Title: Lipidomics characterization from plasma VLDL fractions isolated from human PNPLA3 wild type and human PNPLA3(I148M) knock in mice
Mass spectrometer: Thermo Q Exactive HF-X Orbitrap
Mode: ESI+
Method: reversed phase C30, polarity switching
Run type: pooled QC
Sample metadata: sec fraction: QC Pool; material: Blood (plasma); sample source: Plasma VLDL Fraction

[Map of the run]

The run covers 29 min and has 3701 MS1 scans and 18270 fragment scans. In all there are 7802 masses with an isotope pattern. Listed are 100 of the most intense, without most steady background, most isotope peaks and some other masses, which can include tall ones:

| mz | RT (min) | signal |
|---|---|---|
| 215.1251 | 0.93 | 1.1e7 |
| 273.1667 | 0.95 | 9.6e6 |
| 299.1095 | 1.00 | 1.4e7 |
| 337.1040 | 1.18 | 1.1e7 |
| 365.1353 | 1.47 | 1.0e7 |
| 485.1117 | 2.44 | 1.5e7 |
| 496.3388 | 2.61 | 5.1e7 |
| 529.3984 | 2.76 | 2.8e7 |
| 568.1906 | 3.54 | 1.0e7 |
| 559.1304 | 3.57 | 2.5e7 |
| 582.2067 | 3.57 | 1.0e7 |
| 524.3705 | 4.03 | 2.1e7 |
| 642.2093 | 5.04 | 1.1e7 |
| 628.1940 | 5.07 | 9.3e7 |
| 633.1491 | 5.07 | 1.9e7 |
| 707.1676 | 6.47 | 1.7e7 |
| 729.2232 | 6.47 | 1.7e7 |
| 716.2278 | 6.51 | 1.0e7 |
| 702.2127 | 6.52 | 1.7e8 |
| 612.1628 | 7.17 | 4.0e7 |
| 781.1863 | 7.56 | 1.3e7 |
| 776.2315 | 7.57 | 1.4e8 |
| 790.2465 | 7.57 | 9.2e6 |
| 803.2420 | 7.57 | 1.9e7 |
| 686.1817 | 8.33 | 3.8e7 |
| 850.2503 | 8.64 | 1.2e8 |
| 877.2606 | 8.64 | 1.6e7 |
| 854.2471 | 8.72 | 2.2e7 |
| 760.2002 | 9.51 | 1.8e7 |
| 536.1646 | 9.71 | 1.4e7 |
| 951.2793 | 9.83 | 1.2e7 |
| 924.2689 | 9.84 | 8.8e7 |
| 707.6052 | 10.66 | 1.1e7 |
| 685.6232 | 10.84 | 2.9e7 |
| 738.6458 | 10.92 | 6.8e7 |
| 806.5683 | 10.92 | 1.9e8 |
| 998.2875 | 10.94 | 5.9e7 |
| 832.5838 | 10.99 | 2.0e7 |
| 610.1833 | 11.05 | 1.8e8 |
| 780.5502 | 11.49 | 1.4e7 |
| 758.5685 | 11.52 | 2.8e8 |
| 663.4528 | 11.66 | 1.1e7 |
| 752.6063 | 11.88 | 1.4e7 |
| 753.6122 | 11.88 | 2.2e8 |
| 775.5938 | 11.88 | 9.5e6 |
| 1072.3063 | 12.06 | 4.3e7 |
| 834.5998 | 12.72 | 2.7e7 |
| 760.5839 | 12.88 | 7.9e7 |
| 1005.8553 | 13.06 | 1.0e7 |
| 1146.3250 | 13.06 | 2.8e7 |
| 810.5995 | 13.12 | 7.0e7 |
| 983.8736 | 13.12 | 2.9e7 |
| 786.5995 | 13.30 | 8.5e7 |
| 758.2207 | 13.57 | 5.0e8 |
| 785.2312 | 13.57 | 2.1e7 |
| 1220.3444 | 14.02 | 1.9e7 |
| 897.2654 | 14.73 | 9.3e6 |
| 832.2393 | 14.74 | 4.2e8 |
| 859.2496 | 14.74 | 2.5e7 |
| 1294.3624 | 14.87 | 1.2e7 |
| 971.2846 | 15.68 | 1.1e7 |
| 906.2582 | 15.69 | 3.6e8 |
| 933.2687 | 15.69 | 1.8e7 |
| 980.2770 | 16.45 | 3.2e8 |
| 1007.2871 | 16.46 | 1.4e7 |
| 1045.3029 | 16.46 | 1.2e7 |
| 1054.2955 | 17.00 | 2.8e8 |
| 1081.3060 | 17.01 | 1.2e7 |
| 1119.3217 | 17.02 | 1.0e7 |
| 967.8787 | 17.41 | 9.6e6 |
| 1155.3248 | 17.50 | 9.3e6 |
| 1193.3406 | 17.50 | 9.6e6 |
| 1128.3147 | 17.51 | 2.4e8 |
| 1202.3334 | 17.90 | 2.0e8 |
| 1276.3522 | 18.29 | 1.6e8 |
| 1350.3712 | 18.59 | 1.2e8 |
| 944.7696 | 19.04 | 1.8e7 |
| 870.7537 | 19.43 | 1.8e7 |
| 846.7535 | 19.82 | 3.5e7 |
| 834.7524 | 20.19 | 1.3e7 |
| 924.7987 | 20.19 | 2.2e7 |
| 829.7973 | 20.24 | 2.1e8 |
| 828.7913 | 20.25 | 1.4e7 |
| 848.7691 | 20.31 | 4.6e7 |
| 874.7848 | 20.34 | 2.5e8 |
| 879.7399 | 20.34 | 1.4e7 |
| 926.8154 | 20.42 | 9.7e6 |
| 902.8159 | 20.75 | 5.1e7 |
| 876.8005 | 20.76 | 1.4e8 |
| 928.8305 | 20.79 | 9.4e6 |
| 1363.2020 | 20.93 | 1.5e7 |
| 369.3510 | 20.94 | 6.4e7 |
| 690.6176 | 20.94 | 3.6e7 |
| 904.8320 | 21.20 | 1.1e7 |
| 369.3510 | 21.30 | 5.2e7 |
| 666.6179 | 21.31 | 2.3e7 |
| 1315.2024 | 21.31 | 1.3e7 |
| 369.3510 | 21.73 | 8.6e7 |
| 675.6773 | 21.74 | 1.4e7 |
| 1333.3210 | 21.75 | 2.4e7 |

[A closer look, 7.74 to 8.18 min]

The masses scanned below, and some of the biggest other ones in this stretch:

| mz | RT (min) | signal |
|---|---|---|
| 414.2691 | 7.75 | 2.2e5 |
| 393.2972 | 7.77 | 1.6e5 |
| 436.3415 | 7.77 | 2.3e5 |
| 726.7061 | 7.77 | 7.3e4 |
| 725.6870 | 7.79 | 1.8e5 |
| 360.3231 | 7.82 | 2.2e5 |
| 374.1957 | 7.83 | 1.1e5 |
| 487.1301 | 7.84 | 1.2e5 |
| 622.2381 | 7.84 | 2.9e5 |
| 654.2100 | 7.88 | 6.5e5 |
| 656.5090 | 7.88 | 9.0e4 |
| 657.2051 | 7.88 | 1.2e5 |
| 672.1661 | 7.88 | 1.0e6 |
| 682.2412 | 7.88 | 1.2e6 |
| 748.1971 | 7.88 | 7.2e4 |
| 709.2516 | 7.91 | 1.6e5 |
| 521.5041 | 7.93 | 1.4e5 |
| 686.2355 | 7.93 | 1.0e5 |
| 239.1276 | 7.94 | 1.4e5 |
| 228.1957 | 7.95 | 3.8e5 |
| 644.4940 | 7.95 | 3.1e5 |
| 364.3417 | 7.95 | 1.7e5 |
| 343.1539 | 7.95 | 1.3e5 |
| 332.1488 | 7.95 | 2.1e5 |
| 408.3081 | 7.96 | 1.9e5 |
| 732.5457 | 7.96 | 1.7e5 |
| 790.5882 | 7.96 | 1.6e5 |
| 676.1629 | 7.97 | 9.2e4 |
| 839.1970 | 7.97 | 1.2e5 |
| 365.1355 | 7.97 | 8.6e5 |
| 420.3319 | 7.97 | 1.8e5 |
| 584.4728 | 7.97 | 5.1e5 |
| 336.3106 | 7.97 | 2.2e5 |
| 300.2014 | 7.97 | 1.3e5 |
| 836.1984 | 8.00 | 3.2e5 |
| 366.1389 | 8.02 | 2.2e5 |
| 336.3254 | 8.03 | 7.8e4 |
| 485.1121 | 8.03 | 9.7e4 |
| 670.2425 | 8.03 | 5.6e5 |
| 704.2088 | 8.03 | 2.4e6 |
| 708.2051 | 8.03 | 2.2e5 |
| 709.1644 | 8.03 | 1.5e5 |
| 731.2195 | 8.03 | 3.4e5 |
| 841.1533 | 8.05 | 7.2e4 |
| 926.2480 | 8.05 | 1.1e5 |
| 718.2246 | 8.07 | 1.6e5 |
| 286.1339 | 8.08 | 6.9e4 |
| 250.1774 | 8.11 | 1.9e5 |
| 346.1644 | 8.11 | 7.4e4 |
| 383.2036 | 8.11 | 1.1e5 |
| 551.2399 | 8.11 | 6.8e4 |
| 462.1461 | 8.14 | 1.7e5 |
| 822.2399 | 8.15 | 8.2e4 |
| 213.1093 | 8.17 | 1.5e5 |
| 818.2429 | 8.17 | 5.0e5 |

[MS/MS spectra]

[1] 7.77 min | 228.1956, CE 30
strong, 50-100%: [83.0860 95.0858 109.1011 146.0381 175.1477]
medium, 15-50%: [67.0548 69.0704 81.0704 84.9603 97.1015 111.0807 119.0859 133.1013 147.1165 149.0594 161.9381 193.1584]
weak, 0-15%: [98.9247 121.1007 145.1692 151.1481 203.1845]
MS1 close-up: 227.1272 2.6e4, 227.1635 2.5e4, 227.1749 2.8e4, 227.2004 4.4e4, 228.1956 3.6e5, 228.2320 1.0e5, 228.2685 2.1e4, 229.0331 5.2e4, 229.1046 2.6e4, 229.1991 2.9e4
Composition C13H26NO2+; not identified further. (p = 1.00).
Peak assignments: 67.0548 C5H7+ | 69.0704 C5H9+ | 81.0704 C6H9+ | 83.0860 C6H11+ | 95.0858 C7H11+ | 97.1015 C7H13+ | 109.1011 C8H13+ | 111.0807 C7H11O+ | 119.0859 C9H11+ | 121.1007 C9H13+ | 133.1013 C10H13+ | 147.1165 C11H15+ | 151.1481 C11H19+ (C2H7NO2 lost) | 175.1477 C13H19+ (2 H2O + NH3 lost) | 193.1584 C13H21O+ (H2O + NH3 lost)

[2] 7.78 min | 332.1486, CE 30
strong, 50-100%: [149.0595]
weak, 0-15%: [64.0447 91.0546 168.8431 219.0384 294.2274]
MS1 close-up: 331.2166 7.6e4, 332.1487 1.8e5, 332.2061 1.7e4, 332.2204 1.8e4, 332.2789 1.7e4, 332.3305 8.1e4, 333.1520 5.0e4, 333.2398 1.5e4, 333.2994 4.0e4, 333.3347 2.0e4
Composition C18H22NO5+; not identified further. (p = 0.90).
Peak assignments: 91.0546 C7H7+ | 149.0595 C9H9O2+

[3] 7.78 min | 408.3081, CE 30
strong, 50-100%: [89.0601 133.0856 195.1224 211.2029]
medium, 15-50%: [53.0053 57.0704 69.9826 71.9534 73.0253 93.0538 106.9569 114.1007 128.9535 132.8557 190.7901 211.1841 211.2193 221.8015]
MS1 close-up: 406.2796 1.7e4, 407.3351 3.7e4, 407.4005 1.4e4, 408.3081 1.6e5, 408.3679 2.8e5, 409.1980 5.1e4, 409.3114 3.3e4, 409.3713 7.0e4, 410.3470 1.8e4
Low-mass fragments fit 133.0856 C6H13O3+, 89.0601 C4H9O2+, 57.0704 C4H9+. Possible markers: 133.0856 (polyethylene glycol unit), 89.0601 (polyethylene glycol unit). No confident formula. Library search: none. The spectrum may be mixed.

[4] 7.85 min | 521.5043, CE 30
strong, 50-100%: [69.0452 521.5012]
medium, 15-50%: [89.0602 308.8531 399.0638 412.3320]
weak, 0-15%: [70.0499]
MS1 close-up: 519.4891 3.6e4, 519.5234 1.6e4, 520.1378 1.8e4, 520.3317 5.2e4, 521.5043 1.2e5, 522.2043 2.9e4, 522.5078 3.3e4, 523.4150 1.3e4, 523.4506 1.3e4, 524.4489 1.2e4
Low-mass fragments fit 89.0602 C4H9O2+, 69.0452 C3H5N2+. Possible markers: 89.0602 (polyethylene glycol unit). Candidate ion formulas, none certain: C33H65N2O2+ 0.22. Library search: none.

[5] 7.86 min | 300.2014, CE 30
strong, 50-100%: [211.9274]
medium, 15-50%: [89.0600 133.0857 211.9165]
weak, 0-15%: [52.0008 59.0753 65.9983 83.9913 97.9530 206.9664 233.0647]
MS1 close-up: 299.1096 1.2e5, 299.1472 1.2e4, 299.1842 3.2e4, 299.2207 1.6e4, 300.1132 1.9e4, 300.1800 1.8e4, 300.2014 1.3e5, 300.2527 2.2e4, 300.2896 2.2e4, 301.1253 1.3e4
Low-mass fragments fit 89.0600 C4H9O2+. Possible markers: 89.0600 (polyethylene glycol unit). No confident formula. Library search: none.

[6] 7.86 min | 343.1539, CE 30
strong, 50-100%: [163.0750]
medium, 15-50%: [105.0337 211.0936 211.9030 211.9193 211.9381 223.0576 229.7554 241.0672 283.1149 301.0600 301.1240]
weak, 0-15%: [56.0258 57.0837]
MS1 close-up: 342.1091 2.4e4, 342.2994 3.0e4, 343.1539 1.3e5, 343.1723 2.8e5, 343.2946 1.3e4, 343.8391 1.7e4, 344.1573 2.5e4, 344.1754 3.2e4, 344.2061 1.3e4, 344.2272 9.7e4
Tentatively Di(propylene glycol) dibenzoate, CC(COCC(C)OC(=O)c1ccccc1)OC(=O)c1ccccc1 (C20H22O5, [M+H]+). Some main peaks are unassigned, so the spectrum may be mixed. The spectrum may be mixed.

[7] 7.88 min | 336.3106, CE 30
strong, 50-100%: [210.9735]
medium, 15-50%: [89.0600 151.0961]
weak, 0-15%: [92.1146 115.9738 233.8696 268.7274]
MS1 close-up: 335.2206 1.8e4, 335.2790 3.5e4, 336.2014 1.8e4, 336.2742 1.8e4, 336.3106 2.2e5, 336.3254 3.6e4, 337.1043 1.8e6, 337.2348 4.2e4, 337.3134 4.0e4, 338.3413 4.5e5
Tentative composition C18H42NO4+. This scan alone may not settle the call. Some main peaks are unassigned, so the spectrum may be mixed.

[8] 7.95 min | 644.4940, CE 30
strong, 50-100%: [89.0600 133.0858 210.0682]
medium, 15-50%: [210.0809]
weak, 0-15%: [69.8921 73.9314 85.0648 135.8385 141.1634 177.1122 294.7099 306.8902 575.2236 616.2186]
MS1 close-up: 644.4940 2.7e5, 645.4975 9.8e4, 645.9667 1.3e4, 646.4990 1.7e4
[M+NH4]+ of C32H66O11; a weak lead is CCCCCCCCCCCCOCCOCCOCCOCCOCCOCCOCCOCCOCCOCCO or something close to it. (p = 0.51). Likely class: Organooxygen compounds.
Structure candidates for C32H66O11 [M+NH4]+, most likely first: CCCCCCCCCCCCOCCOCCOCCOCCOCCOCCOCCOCCOCCOCCO, p=0.33 | something else, p=0.67
Peak assignments: 85.0648 C5H9O+ | 89.0600 C4H9O2+ | 133.0858 C6H13O3+ | 141.1634 C10H21+ | 177.1122 C8H17O4+

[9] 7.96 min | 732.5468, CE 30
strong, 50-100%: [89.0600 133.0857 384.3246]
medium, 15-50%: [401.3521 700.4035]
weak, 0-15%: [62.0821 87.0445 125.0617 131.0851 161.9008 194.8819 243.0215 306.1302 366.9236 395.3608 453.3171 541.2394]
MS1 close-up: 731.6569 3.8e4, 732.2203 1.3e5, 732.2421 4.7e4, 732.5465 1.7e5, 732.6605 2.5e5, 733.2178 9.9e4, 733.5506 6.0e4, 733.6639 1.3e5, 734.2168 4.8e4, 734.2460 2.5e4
Low-mass fragments fit 133.0857 C6H13O3+, 89.0600 C4H9O2+, 87.0445 C4H7O2+. Possible markers: 133.0857 (polyethylene glycol unit), 89.0600 (polyethylene glycol unit). No confident formula. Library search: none. The spectrum may be mixed.

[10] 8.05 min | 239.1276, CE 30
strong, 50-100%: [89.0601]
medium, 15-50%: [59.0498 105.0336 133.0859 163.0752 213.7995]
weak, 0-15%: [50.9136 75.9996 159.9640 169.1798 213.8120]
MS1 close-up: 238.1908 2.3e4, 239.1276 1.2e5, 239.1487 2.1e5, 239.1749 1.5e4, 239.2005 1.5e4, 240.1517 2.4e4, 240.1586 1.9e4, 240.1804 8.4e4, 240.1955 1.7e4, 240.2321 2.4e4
Tentative composition C13H19O4+. This spectrum alone may not be enough to confirm it. (p = 0.84) The spectrum may be mixed.
Peak assignments: 59.0498 C3H7O+ | 89.0601 C4H9O2+ | 105.0336 C7H5O+ | 133.0859 C6H13O3+ | 163.0752 C10H11O2+ (C3H8O2 lost)

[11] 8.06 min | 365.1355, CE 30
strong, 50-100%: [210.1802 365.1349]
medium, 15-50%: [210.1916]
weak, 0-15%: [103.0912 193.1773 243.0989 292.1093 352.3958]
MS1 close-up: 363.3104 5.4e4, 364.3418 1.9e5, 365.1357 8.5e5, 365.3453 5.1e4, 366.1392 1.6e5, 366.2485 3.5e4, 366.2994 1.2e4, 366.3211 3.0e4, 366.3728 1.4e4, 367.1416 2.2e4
Tentative composition C20H22NaO5+. This ion alone may not settle the call. Some main peaks are unassigned, so the spectrum may be mixed.

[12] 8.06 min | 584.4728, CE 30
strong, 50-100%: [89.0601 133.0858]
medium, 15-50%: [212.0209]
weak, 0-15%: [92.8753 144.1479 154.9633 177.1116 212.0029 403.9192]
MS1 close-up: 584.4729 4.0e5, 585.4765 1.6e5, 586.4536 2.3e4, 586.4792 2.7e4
[M+NH4]+ of C30H62O9; a weak lead is CCCCCCCCCCCCCCOCCOCCOCCOCCOCCOCCOCCOCCO or something close to it. (p = 0.52). Likely class: Organooxygen compounds.
Structure candidates for C30H62O9 [M+NH4]+, most likely first: CCCCCCCCCCCCCCOCCOCCOCCOCCOCCOCCOCCOCCO, p=0.44 | something else, p=0.56
Peak assignments: 89.0601 C4H9O2+ | 133.0858 C6H13O3+ | 177.1116 C8H17O4+

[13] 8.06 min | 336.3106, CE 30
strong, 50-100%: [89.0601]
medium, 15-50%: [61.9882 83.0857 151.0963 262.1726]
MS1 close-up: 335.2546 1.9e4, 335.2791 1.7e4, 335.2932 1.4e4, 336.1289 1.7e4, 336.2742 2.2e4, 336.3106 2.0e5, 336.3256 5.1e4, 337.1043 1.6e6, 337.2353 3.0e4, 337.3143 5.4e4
[M+NH4]+ of C18H38O4; a weak lead is Triethylene Glycol Monododecyl Ether, CCCCCCCCCCCCOCCOCCOCCO or something close to it. This spectrum alone may not be enough to confirm it. (p = 0.50).
Peak assignments: 83.0857 C6H11+ | 151.0963 C6H15O4+

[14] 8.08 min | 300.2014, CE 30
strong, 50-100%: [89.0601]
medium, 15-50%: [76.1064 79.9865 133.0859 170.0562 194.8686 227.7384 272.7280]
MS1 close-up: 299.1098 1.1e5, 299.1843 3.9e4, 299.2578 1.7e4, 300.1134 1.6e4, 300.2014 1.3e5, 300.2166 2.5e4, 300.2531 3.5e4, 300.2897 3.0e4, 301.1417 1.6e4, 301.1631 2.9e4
Tentatively Hexaethylene glycol, OCCOCCOCCOCCOCCOCCO (C12H26O7, [M+NH4]+). (p = 0.56).
Structure candidates for C12H26O7 [M+NH4]+, most likely first: Hexaethylene glycol, OCCOCCOCCOCCOCCOCCO, p=0.56 | something else, p=0.44
Peak assignments: 89.0601 C4H9O2+ | 133.0859 C6H13O3+

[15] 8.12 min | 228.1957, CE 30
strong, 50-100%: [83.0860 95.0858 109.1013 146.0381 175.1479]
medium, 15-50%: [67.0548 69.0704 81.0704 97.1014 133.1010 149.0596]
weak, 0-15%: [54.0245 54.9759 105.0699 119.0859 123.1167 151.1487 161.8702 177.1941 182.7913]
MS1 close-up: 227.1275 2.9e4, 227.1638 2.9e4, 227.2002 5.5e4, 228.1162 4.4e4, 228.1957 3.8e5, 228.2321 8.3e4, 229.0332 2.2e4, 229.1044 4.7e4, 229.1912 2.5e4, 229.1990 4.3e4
Composition C13H26NO2+; not identified further. (p = 1.00).
Peak assignments: 67.0548 C5H7+ | 69.0704 C5H9+ | 81.0704 C6H9+ | 83.0860 C6H11+ | 95.0858 C7H11+ | 97.1014 C7H13+ | 105.0699 C8H9+ | 109.1013 C8H13+ | 119.0859 C9H11+ | 123.1167 C9H15+ | 133.1010 C10H13+ | 151.1487 C11H19+ (C2H7NO2 lost) | 175.1479 C13H19+ (2 H2O + NH3 lost)

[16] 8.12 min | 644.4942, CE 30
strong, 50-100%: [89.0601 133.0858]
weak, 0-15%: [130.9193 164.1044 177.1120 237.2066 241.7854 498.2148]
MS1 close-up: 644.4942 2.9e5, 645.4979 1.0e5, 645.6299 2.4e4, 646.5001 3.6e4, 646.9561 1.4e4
C32H70NO11+; most likely C32H66O11 as [M+NH4]+. No structure assigned. (p = 0.86). Likely class: Organooxygen compounds.
Structure candidates for C32H66O11 [M+NH4]+, most likely first: CCCCCCCCCCCCOCCOCCOCCOCCOCCOCCOCCOCCOCCOCCO, p=0.20 | CC(C)CC(C)CC(CC(C)C)OCCOCCOCCOCCOCCOCCOCCOCCOCCOCCO, p=0.06 | CCCCCCCCCCC(C)OCCOCCOCCOCCOCCOCCOCCOCCOCCOCCO (in silico), p=0.04 | something else, p=0.70
Peak assignments: 89.0601 C4H9O2+ | 133.0858 C6H13O3+ | 177.1120 C8H17O4+

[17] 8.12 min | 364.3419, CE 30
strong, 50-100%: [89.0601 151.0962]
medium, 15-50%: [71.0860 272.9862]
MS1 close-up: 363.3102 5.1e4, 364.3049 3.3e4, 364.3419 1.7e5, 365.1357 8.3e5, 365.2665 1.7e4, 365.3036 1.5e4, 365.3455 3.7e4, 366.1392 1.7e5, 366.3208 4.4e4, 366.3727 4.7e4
Tentative composition C20H46NO4+. (p = 0.62).
Structure candidates for C20H42O4 [M+NH4]+, most likely first: 2-[2-(2-tetradecoxyethoxy)ethoxy]ethanol, CCCCCCCCCCCCCCOCCOCCOCCO, p=0.29 | 2-[2-(2-tetradecan-2-yloxyethoxy)ethoxy]ethanol, CCCCCCCCCCCCC(C)OCCOCCOCCO, p=0.03 | something else, p=0.68
Peak assignments: 71.0860 C5H11+ | 151.0962 C6H15O4+

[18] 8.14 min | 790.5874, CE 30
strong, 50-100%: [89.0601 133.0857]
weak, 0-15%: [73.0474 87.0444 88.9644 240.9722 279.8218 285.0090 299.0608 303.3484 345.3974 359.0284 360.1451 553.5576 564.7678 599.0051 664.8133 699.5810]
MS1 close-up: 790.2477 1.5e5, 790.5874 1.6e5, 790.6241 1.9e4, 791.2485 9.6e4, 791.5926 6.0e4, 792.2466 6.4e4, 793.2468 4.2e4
Tentative composition C39H84NO14+. This spectrum alone may not be enough to confirm it. (p = 0.75) The spectrum may be mixed.
Structure candidates for C39H80O14 [M+NH4]+, most likely first: CCCCCCCCCCCCCOCCOCCOCCOCCOCCOCCOCCOCCOCCOCCOCCOCCOCCO, p=0.17 | CC(C)CCCCCCCCCCOCCOCCOCCOCCOCCOCCOCCOCCOCCOCCOCCOCCOCCO, p=0.03 | something else, p=0.80
Peak assignments: 87.0444 C4H7O2+ | 89.0601 C4H9O2+ | 133.0857 C6H13O3+ | 299.0608 C9H15O11+ | 553.5576 C36H73O3+

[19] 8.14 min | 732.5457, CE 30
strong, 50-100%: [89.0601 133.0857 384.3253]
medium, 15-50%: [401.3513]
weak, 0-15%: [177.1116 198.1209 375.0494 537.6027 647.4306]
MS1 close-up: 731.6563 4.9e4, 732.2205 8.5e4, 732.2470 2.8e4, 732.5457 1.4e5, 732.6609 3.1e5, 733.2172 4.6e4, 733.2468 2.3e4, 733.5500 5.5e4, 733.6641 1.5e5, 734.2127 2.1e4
Tentative composition C36H78NO13+. This spectrum alone may not be enough to confirm it. (p = 0.78) The spectrum may be mixed.
Peak assignments: 89.0601 C4H9O2+ | 133.0857 C6H13O3+ | 177.1116 C8H17O4+ | 384.3253 C26H42NO+

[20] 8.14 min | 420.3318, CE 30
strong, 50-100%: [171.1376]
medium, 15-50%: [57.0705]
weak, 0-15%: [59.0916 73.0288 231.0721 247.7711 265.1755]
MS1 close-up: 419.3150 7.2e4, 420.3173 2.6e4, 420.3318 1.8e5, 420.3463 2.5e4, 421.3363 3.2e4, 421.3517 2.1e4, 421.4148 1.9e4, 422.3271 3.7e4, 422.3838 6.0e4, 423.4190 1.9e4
[M+NH4]+ of C22H42O6, probably Triethylene glycol bis(2-ethylhexanoate), CCCCC(CC)C(=O)OCCOCCOCCOC(=O)C(CC)CCCC. (p = 0.84).
Structure candidates for C22H42O6 [M+NH4]+, most likely first: Triethylene glycol bis(2-ethylhexanoate), CCCCC(CC)C(=O)OCCOCCOCCOC(=O)C(CC)CCCC, p=0.84 | something else, p=0.16
Peak assignments: 57.0705 C4H9+ from *CCCC | 73.0288 C3H5O2+ | 171.1376 C10H19O2+ from *CCOC(=O)C(CC)CCCC

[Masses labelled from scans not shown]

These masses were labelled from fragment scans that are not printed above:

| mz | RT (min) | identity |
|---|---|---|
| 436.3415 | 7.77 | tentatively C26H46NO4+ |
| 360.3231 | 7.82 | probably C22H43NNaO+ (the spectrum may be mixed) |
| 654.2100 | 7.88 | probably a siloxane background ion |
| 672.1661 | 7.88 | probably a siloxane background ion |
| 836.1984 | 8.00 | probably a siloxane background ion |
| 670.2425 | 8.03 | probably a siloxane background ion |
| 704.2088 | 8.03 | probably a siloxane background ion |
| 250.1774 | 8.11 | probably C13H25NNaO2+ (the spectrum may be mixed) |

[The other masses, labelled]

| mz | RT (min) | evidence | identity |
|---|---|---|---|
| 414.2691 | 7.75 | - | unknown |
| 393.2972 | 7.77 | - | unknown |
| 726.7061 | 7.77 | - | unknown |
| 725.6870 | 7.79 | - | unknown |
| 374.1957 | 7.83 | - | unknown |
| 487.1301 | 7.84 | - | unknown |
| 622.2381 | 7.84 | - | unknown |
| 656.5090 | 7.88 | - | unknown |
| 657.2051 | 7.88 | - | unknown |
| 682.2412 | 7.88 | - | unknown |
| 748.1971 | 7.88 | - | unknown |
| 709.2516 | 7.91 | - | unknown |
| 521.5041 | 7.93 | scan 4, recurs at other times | unknown (perhaps background, or a peak's tail) |
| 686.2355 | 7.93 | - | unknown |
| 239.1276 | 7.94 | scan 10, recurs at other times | tentatively C13H19O4+ (the spectrum may be mixed) (perhaps background, or a peak's tail) |
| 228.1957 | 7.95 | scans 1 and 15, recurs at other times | C13H26NO2+ (perhaps background, or a peak's tail) |
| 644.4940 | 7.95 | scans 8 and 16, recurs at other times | tentatively CCCCCCCCCCCCOCCOCCOCCOCCOCCOCCOCCOCCOCCOCCO or an isomer, C32H66O11 [M+NH4]+, usually a lab contaminant (perhaps background, or a peak's tail) |
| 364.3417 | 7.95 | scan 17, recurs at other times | tentatively C20H46NO4+ (perhaps background, or a peak's tail) |
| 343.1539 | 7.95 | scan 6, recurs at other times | tentatively Di(propylene glycol) dibenzoate, C20H22O5 [M+H]+ (the spectrum may be mixed), usually a lab contaminant (perhaps background, or a peak's tail) |
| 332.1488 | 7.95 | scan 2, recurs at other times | C18H22NO5+ (perhaps background, or a peak's tail) |
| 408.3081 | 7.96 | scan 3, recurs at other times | unknown (perhaps background, or a peak's tail) |
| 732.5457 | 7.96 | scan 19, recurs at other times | tentatively C36H78NO13+ (the spectrum may be mixed) (perhaps background, or a peak's tail) |
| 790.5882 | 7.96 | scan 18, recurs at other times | tentatively C39H84NO14+ (the spectrum may be mixed) (perhaps background, or a peak's tail) |
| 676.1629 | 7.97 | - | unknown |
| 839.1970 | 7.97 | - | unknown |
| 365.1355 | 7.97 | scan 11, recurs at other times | tentatively C20H22NaO5+ (the spectrum may be mixed) (perhaps background, or a peak's tail) |
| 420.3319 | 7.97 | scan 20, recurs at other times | likely Triethylene glycol bis(2-ethylhexanoate), C22H42O6 [M+NH4]+, usually a lab contaminant (perhaps background, or a peak's tail) |
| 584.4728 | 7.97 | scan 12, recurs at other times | tentatively CCCCCCCCCCCCCCOCCOCCOCCOCCOCCOCCOCCOCCO or an isomer, C30H62O9 [M+NH4]+, usually a lab contaminant (perhaps background, or a peak's tail) |
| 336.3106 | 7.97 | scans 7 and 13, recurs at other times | tentatively Triethylene Glycol Monododecyl Ether or an isomer, C18H38O4 [M+NH4]+, usually a lab contaminant (perhaps background, or a peak's tail) |
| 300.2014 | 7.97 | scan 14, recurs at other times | tentatively Hexaethylene glycol, C12H26O7 [M+NH4]+, usually a lab contaminant (perhaps background, or a peak's tail) |
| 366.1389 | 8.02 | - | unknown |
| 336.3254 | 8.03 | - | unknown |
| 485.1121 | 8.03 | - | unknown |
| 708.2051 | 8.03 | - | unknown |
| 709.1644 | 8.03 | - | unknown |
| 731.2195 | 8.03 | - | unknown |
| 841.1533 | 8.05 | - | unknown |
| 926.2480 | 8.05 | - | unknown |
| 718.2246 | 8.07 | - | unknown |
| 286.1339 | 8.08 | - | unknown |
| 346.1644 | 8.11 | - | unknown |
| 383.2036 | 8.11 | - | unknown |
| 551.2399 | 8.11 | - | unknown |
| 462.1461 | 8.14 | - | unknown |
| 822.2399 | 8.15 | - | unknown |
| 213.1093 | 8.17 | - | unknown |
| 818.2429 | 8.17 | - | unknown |